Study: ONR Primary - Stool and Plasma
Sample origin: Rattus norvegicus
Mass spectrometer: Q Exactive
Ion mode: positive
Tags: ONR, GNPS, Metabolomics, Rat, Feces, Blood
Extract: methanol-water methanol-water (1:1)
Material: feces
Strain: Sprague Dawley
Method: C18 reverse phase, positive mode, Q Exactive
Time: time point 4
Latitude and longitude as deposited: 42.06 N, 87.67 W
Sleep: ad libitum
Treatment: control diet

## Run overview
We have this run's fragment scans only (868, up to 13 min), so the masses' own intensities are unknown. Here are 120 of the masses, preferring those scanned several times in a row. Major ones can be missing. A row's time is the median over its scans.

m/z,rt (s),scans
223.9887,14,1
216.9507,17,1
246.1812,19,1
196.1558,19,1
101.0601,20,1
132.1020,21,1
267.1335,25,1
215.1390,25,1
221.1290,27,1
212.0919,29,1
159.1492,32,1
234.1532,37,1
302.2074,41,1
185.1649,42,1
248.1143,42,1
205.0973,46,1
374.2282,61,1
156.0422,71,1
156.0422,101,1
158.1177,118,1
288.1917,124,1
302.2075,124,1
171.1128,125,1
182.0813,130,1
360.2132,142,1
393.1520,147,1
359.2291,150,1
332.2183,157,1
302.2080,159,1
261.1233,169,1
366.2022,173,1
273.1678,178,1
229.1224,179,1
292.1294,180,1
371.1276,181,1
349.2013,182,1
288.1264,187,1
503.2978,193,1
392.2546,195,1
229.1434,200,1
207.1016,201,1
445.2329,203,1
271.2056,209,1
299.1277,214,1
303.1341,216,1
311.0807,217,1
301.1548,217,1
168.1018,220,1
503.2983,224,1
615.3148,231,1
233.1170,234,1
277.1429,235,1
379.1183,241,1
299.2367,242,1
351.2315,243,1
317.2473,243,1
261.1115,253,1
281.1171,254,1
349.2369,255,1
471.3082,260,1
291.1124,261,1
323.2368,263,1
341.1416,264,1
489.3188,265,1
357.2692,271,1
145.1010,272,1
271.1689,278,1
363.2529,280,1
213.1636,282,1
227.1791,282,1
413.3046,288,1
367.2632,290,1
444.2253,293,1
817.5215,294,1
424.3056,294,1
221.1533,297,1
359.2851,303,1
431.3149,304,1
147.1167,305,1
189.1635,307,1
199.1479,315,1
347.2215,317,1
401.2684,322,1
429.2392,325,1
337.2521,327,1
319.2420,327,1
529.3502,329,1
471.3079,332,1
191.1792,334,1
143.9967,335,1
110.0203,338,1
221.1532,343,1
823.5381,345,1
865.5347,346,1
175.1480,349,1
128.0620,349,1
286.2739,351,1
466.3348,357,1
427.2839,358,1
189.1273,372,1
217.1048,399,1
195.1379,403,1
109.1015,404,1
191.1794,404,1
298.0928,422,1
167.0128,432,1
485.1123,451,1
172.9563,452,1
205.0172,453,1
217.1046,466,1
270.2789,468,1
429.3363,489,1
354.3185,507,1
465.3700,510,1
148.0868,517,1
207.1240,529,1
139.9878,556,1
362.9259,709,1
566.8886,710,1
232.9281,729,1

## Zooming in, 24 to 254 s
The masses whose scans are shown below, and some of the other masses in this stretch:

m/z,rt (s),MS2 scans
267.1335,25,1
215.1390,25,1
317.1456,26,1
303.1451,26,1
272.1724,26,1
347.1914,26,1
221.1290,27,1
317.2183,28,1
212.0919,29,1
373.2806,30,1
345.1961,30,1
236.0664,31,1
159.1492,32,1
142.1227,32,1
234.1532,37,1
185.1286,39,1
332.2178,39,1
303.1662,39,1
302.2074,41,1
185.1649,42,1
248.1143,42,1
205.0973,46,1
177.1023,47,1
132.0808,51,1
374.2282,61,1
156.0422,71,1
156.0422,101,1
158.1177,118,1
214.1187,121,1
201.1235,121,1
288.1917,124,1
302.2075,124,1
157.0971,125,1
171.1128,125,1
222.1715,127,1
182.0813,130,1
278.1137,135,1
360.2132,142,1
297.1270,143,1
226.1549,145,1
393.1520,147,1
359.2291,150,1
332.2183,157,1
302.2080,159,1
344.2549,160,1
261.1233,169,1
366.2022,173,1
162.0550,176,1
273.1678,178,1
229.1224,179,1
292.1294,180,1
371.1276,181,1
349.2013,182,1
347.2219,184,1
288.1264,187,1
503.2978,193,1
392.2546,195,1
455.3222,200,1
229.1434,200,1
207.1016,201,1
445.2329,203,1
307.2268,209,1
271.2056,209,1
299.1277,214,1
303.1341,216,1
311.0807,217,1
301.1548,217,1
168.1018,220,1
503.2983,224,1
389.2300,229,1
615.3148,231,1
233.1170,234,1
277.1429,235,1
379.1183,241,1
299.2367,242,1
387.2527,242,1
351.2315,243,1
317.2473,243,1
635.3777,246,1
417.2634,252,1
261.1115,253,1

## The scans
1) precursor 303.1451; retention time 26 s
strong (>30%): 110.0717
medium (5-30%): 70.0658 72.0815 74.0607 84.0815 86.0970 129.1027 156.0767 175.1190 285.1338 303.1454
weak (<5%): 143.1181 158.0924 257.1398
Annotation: Ion C15H19N4O3+, likely [M+H]+ of C15H18N4O3; structure open. Confidence 0.90. Likely class: Carboxylic acids and derivatives.
Peaks: 70.0658 C4H8N+ | 72.0815 C4H10N+ | 74.0607 C3H8NO+ | 84.0815 C5H10N+ | 86.0970 C5H12N+ | 110.0717 C5H8N3+ | 129.1027 C6H13N2O+ | 143.1181 C7H15N2O+ | 156.0767 C6H10N3O2+ | 158.0924 C6H12N3O2+ | 257.1398 C14H17N4O+ (CH2O2 lost) | 303.1454 C15H19N4O3+ (precursor)
Candidates for C15H18N4O3 [M+H]+, with the chance of each: Histidinyl-Phenylalanine, NC(Cc1cnc[nH]1)C(=O)NC(Cc1ccccc1)C(=O)O (17%) | Phe-his, NC(Cc1ccccc1)C(=O)NC(Cc1cnc[nH]1)C(=O)O (6%) | none of these (77%)

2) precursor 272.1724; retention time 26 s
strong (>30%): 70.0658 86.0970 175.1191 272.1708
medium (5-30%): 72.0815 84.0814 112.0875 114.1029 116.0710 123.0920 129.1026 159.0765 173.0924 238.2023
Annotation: Ion C11H22N5O3+, likely [M+H]+ of C11H21N5O3; structure open. Confidence 0.95. Likely class: Carboxylic acids and derivatives.
Peaks: 70.0658 C4H8N+ | 72.0815 C4H10N+ | 84.0814 C5H10N+ | 86.0970 C5H12N+ | 112.0875 C5H10N3+ | 114.1029 C5H12N3+ | 116.0710 C5H10NO2+ | 123.0920 C7H11N2+ | 129.1026 C6H13N2O+ | 159.0765 C6H11N2O3+ | 173.0924 C7H13N2O3+ (C4H9N3 lost) | 175.1191 C6H15N4O2+ (C5H7NO lost) | 272.1708 C11H22N5O3+ (precursor)
Candidates for C11H21N5O3 [M+H]+, with the chance of each: NC(N)=NCCCC(N)C(=O)N1CCCC1C(=O)O (8%) | Prolylarginine, N=C(N)NCCCC(NC(=O)C1CCCN1)C(=O)O (4%) | none of these (88%)

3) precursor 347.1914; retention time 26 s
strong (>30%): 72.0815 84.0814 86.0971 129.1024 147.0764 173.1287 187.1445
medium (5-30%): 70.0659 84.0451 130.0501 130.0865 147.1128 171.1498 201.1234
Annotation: Ion C14H27N4O6+, likely [M+H]+ of C14H26N4O6; structure open. Confidence 0.96. Likely class: Polypeptides.
Peaks: 70.0659 C4H8N+ | 72.0815 C4H10N+ | 84.0451 C4H6NO+ | 84.0814 C5H10N+ | 86.0971 C5H12N+ | 129.1024 C6H13N2O+ | 130.0501 C5H8NO3+ | 130.0865 C6H12NO2+ | 147.0764 C5H11N2O3+ | 147.1128 C6H15N2O2+ | 171.1498 C9H19N2O+ | 173.1287 C8H17N2O2+ | 187.1445 C9H19N2O2+ | 201.1234 C9H17N2O3+

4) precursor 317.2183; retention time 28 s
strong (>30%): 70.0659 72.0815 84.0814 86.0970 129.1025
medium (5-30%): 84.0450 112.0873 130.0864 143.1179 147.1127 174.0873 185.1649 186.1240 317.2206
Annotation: Ion C14H29N4O4+, likely [M+H]+ of C14H28N4O4; structure open. Confidence 0.97. Likely class: Polypeptides.
Peaks: 70.0659 C4H8N+ | 72.0815 C4H10N+ | 84.0450 C4H6NO+ | 84.0814 C5H10N+ | 86.0970 C5H12N+ | 112.0873 C5H10N3+ | 129.1025 C6H13N2O+ | 130.0864 C6H12NO2+ | 143.1179 C7H15N2O+ | 147.1127 C6H15N2O2+ | 174.0873 C6H12N3O3+ | 185.1649 C10H21N2O+ | 186.1240 C8H16N3O2+ | 317.2206 C14H29N4O4+ (precursor)

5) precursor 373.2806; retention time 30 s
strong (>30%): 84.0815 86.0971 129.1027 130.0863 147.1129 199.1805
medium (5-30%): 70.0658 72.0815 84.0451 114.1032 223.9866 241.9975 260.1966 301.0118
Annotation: [M+H]+, C18H36N4O4, CCC(C)C(N)C(=O)NC(C(=O)NC(CCCCN)C(=O)O)C(C)CC, isoleucylisoleucyllysine [level 2] Isomers are not excluded. Compound class: Organic Polymers / Polypeptides.
Peaks: 70.0658 C4H8N+ | 72.0815 C4H10N+ | 84.0451 C4H6NO+ | 84.0815 C5H10N+ | 86.0971 C5H12N+ | 129.1027 C6H13N2O+ | 130.0863 C6H12NO2+ | 147.1129 C6H15N2O2+ | 199.1805 C11H23N2O+ | 260.1966 C12H26N3O3+

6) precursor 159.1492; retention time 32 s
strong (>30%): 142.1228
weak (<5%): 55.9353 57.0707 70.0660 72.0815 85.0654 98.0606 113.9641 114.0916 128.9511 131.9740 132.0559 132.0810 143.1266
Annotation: Ion C8H19N2O+, likely [M+H]+ of C8H18N2O; structure open. Confidence 0.94.
Peaks: 85.0654 C5H9O+ (C3H10N2 lost) | 142.1228 C8H16NO+ (NH3 lost)
Candidates for C8H18N2O [M+H]+, with the chance of each: N-(3-aminopropyl)pentanamide, CCCCC(=O)NCCCN (in silico) (5%) | putrescine-C4:0, CCCC(=O)NCCCCN (5%) | 5-amino-N-propylpentanamide, CCCNC(=O)CCCCN (3%) | none of these (87%)

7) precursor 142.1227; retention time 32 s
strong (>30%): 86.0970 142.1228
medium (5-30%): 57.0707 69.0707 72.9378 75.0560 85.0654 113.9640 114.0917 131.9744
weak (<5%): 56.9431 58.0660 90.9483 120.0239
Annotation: Appears at about the same time as scan 6, and the two masses fit one molecule, C8H18N2O, as [M+H]+ there and [M+H-NH3]+ here. The ion is then C8H16NO+.
Peaks: 57.0707 C4H9+ (C4H7NO lost) | 58.0660 C3H8N+ (C5H8O lost) | 69.0707 C5H9+ (C3H7NO lost) | 85.0654 C5H9O+ (C3H7N lost) | 86.0970 C5H12N+ (C3H4O lost) | 114.0917 C6H12NO+ (C2H4 lost) | 142.1228 C8H16NO+ (precursor)

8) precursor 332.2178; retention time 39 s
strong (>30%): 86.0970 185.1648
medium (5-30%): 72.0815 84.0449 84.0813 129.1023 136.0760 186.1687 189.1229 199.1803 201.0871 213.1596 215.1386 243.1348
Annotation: Ion C15H30N3O5+, likely [M+H]+ of C15H29N3O5; structure open. Confidence 0.96.
Peaks: 72.0815 C4H10N+ | 84.0449 C4H6NO+ | 84.0813 C5H10N+ | 86.0970 C5H12N+ | 129.1023 C6H13N2O+ | 136.0760 C8H10NO+ | 185.1648 C10H21N2O+ | 189.1229 C8H17N2O3+ | 199.1803 C11H23N2O+ | 201.0871 C8H13N2O4+ | 213.1596 C11H21N2O2+ | 215.1386 C10H19N2O3+ | 243.1348 C11H19N2O4+ (C4H11NO lost)
Candidates for C15H29N3O5 [M+H]+, with the chance of each: Leu-Val-Thr, CC(C)CC(N)C(=O)NC(C(=O)NC(C(=O)O)C(C)O)C(C)C (9%) | Ile-Val-Thr, CCC(C)C(N)C(=O)NC(C(=O)NC(C(=O)O)C(C)O)C(C)C (3%) | none of these (88%)

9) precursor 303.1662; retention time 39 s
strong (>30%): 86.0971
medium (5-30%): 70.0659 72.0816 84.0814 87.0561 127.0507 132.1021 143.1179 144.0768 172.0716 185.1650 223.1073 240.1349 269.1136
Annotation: Ion C12H23N4O5+, likely [M+H]+ of C12H22N4O5; structure open. Confidence 0.97.
Peaks: 70.0659 C4H8N+ | 72.0816 C4H10N+ | 84.0814 C5H10N+ | 86.0971 C5H12N+ | 87.0561 C3H7N2O+ | 127.0507 C5H7N2O2+ | 132.1021 C6H14NO2+ | 143.1179 C7H15N2O+ | 144.0768 C5H10N3O2+ | 172.0716 C6H10N3O3+ | 185.1650 C10H21N2O+ | 223.1073 C11H15N2O3+ | 240.1349 C11H18N3O3+ (CH5NO2 lost)
Candidates for C12H22N4O5 [M+H]+, with the chance of each: Asn-Gly-Ile, CCC(C)C(NC(=O)CNC(=O)C(N)CC(N)=O)C(=O)O (11%) | Asn-Gly-Leu, CC(C)CC(NC(=O)CNC(=O)C(N)CC(N)=O)C(=O)O (6%) | none of these (83%)

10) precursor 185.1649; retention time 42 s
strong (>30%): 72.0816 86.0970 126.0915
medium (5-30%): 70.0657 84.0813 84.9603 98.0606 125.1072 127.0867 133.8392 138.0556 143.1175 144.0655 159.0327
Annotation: The ion is C10H21N2O+. Confidence 1.00. Likely class: Carboxylic acids and derivatives.
Peaks: 70.0657 C4H8N+ | 72.0816 C4H10N+ | 84.0813 C5H10N+ | 86.0970 C5H12N+ (C5H9NO lost) | 98.0606 C5H8NO+ (C5H13N lost) | 125.1072 C7H13N2+ (C3H8O lost) | 126.0915 C7H12NO+ (C3H9N lost) | 127.0867 C6H11N2O+ (C4H10 lost) | 143.1175 C7H15N2O+ (C3H6 lost)

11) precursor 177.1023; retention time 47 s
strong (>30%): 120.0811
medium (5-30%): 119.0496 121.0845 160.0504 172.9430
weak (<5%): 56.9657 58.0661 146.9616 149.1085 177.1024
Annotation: The ion is C10H13N2O+. This scan alone may not settle the call. Confidence 0.94.
Peaks: 119.0496 C8H7O+ (C2H6N2 lost) | 120.0811 C8H10N+ (C2H3NO lost) | 177.1024 C10H13N2O+ (precursor)
Candidates for C10H12N2O [M+H]+, with the chance of each: 2-amino-1-(2,3-dihydroindol-1-yl)ethanone, NCC(=O)N1CCc2ccccc21 (10%) | none of these (90%)

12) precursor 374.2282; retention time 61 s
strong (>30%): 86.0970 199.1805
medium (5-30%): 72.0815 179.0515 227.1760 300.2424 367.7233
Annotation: Ion C17H32N3O6+, likely [M+H]+ of C17H31N3O6; structure open. Confidence 0.97.
Peaks: 72.0815 C4H10N+ | 86.0970 C5H12N+ | 199.1805 C11H23N2O+ | 227.1760 C12H23N2O2+
Candidates for C17H31N3O6 [M+H]+, with the chance of each: Ile-Ile-Glu, CCC(C)C(N)C(=O)NC(C(=O)NC(CCC(=O)O)C(=O)O)C(C)CC (6%) | Leu-Leu-Glu, CC(C)CC(N)C(=O)NC(CC(C)C)C(=O)NC(CCC(=O)O)C(=O)O (6%) | Ile-Leu-Glu, CCC(C)C(N)C(=O)NC(CC(C)C)C(=O)NC(CCC(=O)O)C(=O)O (5%) | none of these (83%)

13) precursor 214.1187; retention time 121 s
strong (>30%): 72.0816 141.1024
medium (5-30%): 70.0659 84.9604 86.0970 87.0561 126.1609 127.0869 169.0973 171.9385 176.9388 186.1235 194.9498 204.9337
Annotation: The ion is C9H16N3O3+. Confidence 0.92. Likely class: Carboxylic acids and derivatives.
Peaks: 70.0659 C4H8N+ | 72.0816 C4H10N+ | 86.0970 C5H12N+ | 87.0561 C3H7N2O+ | 127.0869 C6H11N2O+ (C3H5NO2 lost) | 141.1024 C7H13N2O+ (C2H3NO2 lost) | 169.0973 C8H13N2O2+ (CH3NO lost) | 186.1235 C8H16N3O2+ (CO lost)
Candidates, with the chance of each: Asn-Val, CC(C)C(NC(=O)C(N)CC(N)=O)C(=O)O as [M+H-H2O]+ (14%) | 2-[(2S,5S)-3,6-dioxo-5-propan-2-ylpiperazin-2-yl]acetamide, CC(C)C1NC(=O)C(CC(N)=O)NC1=O as [M+H]+ (in silico) (7%) | none of these (79%)

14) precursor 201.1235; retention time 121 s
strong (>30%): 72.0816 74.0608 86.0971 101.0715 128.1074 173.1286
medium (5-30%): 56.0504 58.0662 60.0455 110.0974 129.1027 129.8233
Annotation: The ion is C9H17N2O3+. Confidence 0.99. Likely class: Carboxylic acids and derivatives.
Peaks: 56.0504 C3H6N+ | 58.0662 C3H8N+ | 60.0455 C2H6NO+ | 72.0816 C4H10N+ | 74.0608 C3H8NO+ | 86.0971 C5H12N+ | 101.0715 C4H9N2O+ | 110.0974 C7H12N+ (C2H5NO3 lost) | 128.1074 C7H14NO+ (C2H3NO2 lost) | 129.1027 C6H13N2O+ (C3H4O2 lost) | 173.1286 C8H17N2O2+ (CO lost)
Candidates for C9H16N2O3 [M+H]+, with the chance of each: 3-[(1R)-1-hydroxyethyl]-6-propan-2-ylpiperazine-2,5-dione, CC(C)C1NC(=O)C(C(C)O)NC1=O (26%) | none of these (74%)

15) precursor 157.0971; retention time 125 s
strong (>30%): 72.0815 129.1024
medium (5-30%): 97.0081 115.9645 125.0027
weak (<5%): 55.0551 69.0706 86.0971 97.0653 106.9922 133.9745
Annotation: The ion is C7H13N2O2+. Confidence 1.00.
Peaks: 55.0551 C4H7+ | 72.0815 C4H10N+ (C3H3NO2 lost) | 97.0653 C6H9O+ (CH4N2O lost) | 129.1024 C6H13N2O+ (CO lost)

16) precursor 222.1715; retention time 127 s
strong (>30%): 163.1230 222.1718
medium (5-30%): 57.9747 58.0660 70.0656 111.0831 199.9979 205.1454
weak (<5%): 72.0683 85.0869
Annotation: Ion C11H20N5+, likely [M+H]+ of C11H19N5; structure open. Confidence 0.77.
Peaks: 58.0660 C3H8N+ | 70.0656 C4H8N+ | 163.1230 C10H15N2+ (CH5N3 lost) | 205.1454 C11H17N4+ (NH3 lost) | 222.1718 C11H20N5+ (precursor)

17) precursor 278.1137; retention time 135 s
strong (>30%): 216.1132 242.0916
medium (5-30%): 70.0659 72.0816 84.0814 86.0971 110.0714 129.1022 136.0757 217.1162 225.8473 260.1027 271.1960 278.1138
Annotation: The ion is C13H16N3O4+. Confidence 0.99.
Peaks: 70.0659 C4H8N+ | 72.0816 C4H10N+ | 84.0814 C5H10N+ | 86.0971 C5H12N+ | 110.0714 C5H8N3+ | 136.0757 C8H10NO+ | 216.1132 C12H14N3O+ (CH2O3 lost) | 260.1027 C13H14N3O3+ (H2O lost) | 278.1138 C13H16N3O4+ (precursor)

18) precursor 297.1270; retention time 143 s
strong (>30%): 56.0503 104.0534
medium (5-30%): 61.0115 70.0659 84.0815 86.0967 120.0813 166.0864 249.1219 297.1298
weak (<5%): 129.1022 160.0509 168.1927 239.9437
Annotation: C14H20N2O3S, seen as [M+H]+. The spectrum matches H-Met-Phe-OH, CSCCC(N)C(=O)NC(Cc1ccccc1)C(=O)O (MSI level 2). (Carboxylic acids and derivatives).
Peaks: 56.0503 C3H6N+ | 61.0115 C2H5S+ | 70.0659 C4H8N+ | 84.0815 C5H10N+ | 86.0967 C5H12N+ | 104.0534 C4H10NS+ | 120.0813 C8H10N+ phenylalanine immonium | 166.0864 C9H12NO2+ | 297.1298 C14H21N2O3S+ (precursor)

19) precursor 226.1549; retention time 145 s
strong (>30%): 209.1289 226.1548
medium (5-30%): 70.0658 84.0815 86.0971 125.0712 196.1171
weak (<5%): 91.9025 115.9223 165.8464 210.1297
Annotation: Ion C11H20N3O2+, likely [M+H]+ of C11H19N3O2; structure open. Confidence 0.94. Likely class: Carboxylic acids and derivatives.
Peaks: 70.0658 C4H8N+ | 84.0815 C5H10N+ | 86.0971 C5H12N+ | 125.0712 C6H9N2O+ | 209.1289 C11H17N2O2+ (NH3 lost) | 226.1548 C11H20N3O2+ (precursor)
Candidates for C11H19N3O2 [M+H]+, with the chance of each: NCCCCC1NC(=O)C2CCCN2C1=O (40%) | none of these (60%)

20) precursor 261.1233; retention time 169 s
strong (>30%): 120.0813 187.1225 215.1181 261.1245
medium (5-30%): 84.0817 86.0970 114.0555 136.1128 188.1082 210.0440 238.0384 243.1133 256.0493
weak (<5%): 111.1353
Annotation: Ion C14H17N2O3+, likely [M+H]+ of C14H16N2O3; structure open. Confidence 0.94. Likely class: Carboxylic acids and derivatives.
Peaks: 84.0817 C5H10N+ | 86.0970 C5H12N+ | 114.0555 C5H8NO2+ | 120.0813 C8H10N+ | 136.1128 C9H14N+ | 187.1225 C12H15N2+ (C2H2O3 lost) | 188.1082 C12H14NO+ (C2H3NO2 lost) | 215.1181 C13H15N2O+ (CH2O2 lost) | 243.1133 C14H15N2O2+ (H2O lost) | 261.1245 C14H17N2O3+ (precursor)
Candidates for C14H16N2O3 [M+H]+, with the chance of each: cyclo(-L-Phe-D-6-Hyp), O=C1C(Cc2ccccc2)N=C(O)C2(O)CCCN12 (48%) | 3S-hydroxylcyclo(S-Pro-S-Phe), O=C1NC(Cc2ccccc2)C(=O)N2C(O)CCC12 (17%) | cyclo(Phe-4-Hyp), O=C1C(Cc2ccccc2)N=C(O)C2CC(O)CN12 (9%) | none of these (26%)

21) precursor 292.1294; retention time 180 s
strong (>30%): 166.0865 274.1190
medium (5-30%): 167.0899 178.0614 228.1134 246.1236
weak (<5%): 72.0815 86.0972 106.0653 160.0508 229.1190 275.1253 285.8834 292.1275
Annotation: Ion C14H18N3O4+, likely [M+H]+ of C14H17N3O4; structure open. Confidence 0.89.
Peaks: 166.0865 C9H12NO2+ | 178.0614 C8H8N3O2+ | 228.1134 C13H14N3O+ (CH2O2 + H2O lost) | 246.1236 C13H16N3O2+ (CH2O2 lost) | 274.1190 C14H16N3O3+ (H2O lost) | 292.1275 C14H18N3O4+ (precursor)

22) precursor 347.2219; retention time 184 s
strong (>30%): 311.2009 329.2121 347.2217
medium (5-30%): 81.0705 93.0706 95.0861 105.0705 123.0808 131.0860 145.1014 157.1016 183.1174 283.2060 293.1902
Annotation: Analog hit: Gitoxigenin | CC12CCC(O)CC1CCC1C2CCC2(C)C(C3=CC(=O)OC3)C(O)CC12O | [M+H-H2O]+ | delta -26.0157 | -C2H2. That gives C21H31O4+. The link is tentative.
Peaks: 81.0705 C6H9+ | 93.0706 C7H9+ | 95.0861 C7H11+ | 105.0705 C8H9+ | 123.0808 C8H11O+ | 131.0860 C10H11+ | 145.1014 C11H13+ | 157.1016 C12H13+ | 183.1174 C14H15+ | 283.2060 C20H27O+ (CH2O2 + H2O lost) | 293.1902 C21H25O+ (3 H2O lost) | 311.2009 C21H27O2+ (2 H2O lost) | 329.2121 C21H29O3+ (H2O lost) | 347.2217 C21H31O4+ (precursor)

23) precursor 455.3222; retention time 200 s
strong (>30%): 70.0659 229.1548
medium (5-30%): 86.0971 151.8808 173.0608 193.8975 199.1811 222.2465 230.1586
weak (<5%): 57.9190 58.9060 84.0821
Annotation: The ion is C23H43N4O5+. Confidence 1.00. Likely class: Polypeptides.
Peaks: 70.0659 C4H8N+ | 86.0971 C5H12N+ | 173.0608 C11H9O2+ | 199.1811 C11H23N2O+ | 229.1548 C11H21N2O3+

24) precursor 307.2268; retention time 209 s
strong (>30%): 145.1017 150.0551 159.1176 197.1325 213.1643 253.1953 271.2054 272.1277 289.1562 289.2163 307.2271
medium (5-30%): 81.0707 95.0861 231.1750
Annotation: The ion is C19H31O3+. Confidence 0.99.
Peaks: 81.0707 C6H9+ | 95.0861 C7H11+ | 145.1017 C11H13+ | 159.1176 C12H15+ | 213.1643 C16H21+ | 231.1750 C16H23O+ (C3H8O2 lost) | 253.1953 C19H25+ (3 H2O lost) | 271.2054 C19H27O+ (2 H2O lost) | 289.2163 C19H29O2+ (H2O lost) | 307.2271 C19H31O3+ (precursor)

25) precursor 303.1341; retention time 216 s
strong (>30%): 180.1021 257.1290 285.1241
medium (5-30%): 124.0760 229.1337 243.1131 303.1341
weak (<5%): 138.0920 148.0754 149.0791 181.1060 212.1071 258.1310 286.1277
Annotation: Ion C16H19N2O4+, likely [M+H]+ of C16H18N2O4; structure open. Confidence 0.92.
Peaks: 124.0760 C7H10NO+ | 138.0920 C8H12NO+ | 180.1021 C10H14NO2+ | 229.1337 C14H17N2O+ (C2H2O3 lost) | 243.1131 C14H15N2O2+ (C2H4O2 lost) | 257.1290 C15H17N2O2+ (CH2O2 lost) | 285.1241 C16H17N2O3+ (H2O lost) | 303.1341 C16H19N2O4+ (precursor)
Candidates for C16H18N2O4 [M+H]+, with the chance of each: C=CC1=C(C)C(=CC2=C(C)C(CCC(=O)O)C(=O)N2)NC1=O (17%) | none of these (83%)

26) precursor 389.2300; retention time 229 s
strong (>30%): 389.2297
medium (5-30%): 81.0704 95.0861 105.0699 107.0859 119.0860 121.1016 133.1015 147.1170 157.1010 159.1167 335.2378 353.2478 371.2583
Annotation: Ion formula probably C21H34NaO5+. Confidence 0.66.
Peaks: 81.0704 C6H9+ | 95.0861 C7H11+ | 105.0699 C8H9+ | 107.0859 C8H11+ | 119.0860 C9H11+ | 121.1016 C9H13+ | 133.1015 C10H13+ | 147.1170 C11H15+ | 157.1010 C12H13+ | 159.1167 C12H15+ | 389.2297 C21H34NaO5+ (precursor)
Candidates for C21H34O5 [M+Na]+, with the chance of each: Cortolone, CC12CCC(O)CC1CCC1C2C(=O)CC2(C)C1CCC2(O)C(O)CO (10%) | none of these (90%)

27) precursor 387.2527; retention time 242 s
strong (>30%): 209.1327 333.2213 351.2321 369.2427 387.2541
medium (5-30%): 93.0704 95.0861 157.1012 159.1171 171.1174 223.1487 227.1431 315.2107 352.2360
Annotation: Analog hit: 3alpha,6beta,7beta,12alpha-Tetrahydroxy-5beta-cholan-24-oic Acid | CC(CCC(=O)O)C1CCC2C3C(O)C(O)C4CC(O)CCC4(C)C3CC(O)C12C | [M+H-2H2O]+ | delta -2.0157 | -H2. That gives C24H35O4+. The link is tentative.
Peaks: 93.0704 C7H9+ | 95.0861 C7H11+ | 157.1012 C12H13+ | 159.1171 C12H15+ | 171.1174 C13H15+ | 209.1327 C16H17+ | 223.1487 C17H19+ | 227.1431 C16H19O+ | 315.2107 C24H27+ | 333.2213 C24H29O+ (3 H2O lost) | 351.2321 C24H31O2+ (2 H2O lost) | 369.2427 C24H33O3+ (H2O lost) | 387.2541 C24H35O4+ (precursor)

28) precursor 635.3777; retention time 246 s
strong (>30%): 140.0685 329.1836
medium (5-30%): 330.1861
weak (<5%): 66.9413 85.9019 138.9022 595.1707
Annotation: The ion is C34H52N4NaO6+. Confidence 0.98. Likely class: Benzene and substituted derivatives.
Peaks: 140.0685 C5H11NNaO2+

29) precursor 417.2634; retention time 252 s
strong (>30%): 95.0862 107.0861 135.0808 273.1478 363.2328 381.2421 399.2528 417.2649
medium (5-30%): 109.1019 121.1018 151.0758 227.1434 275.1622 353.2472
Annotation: Level 3: related to the [M+H-H2O]+ ion of Gitoxigenin, CC12CCC(O)CC1CCC1C2CCC2(C)C(C3=CC(=O)OC3)C(O)CC12O, with +C2H4O (+44.0262 Da). Ion formula C25H37O5+. Treat the relationship as a lead only.
Peaks: 95.0862 C7H11+ | 107.0861 C8H11+ | 109.1019 C8H13+ | 121.1018 C9H13+ | 135.0808 C9H11O+ | 227.1434 C16H19O+ | 353.2472 C24H33O2+ (CH2O2 + H2O lost) | 363.2328 C25H31O2+ (3 H2O lost) | 381.2421 C25H33O3+ (2 H2O lost) | 399.2528 C25H35O4+ (H2O lost) | 417.2649 C25H37O5+ (precursor)

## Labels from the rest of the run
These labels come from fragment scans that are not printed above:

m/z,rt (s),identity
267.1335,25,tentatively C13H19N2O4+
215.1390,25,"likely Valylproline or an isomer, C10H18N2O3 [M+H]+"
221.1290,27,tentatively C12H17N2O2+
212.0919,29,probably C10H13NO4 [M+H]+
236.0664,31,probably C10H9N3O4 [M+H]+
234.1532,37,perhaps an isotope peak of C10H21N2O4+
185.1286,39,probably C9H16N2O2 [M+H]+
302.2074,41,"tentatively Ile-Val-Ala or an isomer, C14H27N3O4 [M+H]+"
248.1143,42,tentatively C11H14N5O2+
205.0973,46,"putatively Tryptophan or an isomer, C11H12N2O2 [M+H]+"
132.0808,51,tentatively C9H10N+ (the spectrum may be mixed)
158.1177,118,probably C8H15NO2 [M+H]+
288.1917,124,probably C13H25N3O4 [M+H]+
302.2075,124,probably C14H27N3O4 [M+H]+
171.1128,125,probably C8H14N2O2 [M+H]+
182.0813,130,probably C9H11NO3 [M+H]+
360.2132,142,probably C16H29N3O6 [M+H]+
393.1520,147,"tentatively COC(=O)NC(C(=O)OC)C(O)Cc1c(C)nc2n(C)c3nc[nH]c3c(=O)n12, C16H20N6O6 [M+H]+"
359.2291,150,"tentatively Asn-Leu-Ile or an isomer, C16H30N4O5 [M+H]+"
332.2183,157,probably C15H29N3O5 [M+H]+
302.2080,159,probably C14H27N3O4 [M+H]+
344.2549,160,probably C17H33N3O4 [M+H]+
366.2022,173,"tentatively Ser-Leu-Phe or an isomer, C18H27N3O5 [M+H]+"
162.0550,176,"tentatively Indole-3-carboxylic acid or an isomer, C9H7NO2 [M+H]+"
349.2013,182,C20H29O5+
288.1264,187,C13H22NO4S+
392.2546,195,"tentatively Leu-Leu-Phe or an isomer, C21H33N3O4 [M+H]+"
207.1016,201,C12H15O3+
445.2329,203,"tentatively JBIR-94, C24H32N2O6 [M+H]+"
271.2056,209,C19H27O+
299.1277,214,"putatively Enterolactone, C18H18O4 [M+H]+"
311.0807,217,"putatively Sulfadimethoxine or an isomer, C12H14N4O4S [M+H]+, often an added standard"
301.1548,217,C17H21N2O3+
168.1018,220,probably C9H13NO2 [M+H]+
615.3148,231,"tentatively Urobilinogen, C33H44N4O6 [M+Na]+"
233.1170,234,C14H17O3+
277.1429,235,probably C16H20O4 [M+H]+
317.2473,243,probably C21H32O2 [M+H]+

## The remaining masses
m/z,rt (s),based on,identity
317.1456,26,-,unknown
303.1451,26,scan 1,probably C15H18N4O3 [M+H]+
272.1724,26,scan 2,probably C11H21N5O3 [M+H]+
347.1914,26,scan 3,probably C14H26N4O6 [M+H]+
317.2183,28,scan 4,probably C14H28N4O4 [M+H]+
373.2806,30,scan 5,"putatively isoleucylisoleucyllysine or an isomer, C18H36N4O4 [M+H]+"
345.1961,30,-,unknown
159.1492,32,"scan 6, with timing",probably [M+NH4]+ of the molecule that gives 142.1227 (C8H15NO)
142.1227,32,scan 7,probably C8H15NO [M+H]+
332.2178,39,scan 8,probably C15H29N3O5 [M+H]+
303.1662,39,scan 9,probably C12H22N4O5 [M+H]+
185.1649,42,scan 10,C10H21N2O+
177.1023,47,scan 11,probably C10H13N2O+
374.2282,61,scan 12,probably C17H31N3O6 [M+H]+
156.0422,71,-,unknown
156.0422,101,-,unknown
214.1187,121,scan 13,C9H16N3O3+
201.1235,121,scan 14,C9H17N2O3+
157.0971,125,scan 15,C7H13N2O2+
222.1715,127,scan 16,probably C11H19N5 [M+H]+
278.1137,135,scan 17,C13H16N3O4+
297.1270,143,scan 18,"putatively H-Met-Phe-OH, C14H20N2O3S [M+H]+"
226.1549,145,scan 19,probably C11H19N3O2 [M+H]+
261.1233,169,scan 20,probably C14H16N2O3 [M+H]+
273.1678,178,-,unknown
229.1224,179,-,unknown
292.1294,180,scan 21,probably C14H17N3O4 [M+H]+
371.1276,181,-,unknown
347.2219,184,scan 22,C21H31O4+
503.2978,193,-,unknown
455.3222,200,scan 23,C23H43N4O5+
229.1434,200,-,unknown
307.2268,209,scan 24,C19H31O3+
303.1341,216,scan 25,probably C16H18N2O4 [M+H]+
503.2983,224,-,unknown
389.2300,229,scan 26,tentatively C21H34NaO5+
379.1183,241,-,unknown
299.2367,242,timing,probably [M+H-H2O]+ of the molecule that gives 317.2473 (C21H32O2)
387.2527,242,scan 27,C24H35O4+
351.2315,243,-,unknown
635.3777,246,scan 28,C34H52N4NaO6+
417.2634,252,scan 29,C25H37O5+
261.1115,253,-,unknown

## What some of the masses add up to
- At 32 s, 2 masses probably come from one molecule, C8H15NO: 142.1227 [M+H]+ and 159.1492 [M+NH4]+.
- At 243 s, 2 masses probably come from one molecule, C21H32O2: 317.2473 [M+H]+ and 299.2367 [M+H-H2O]+.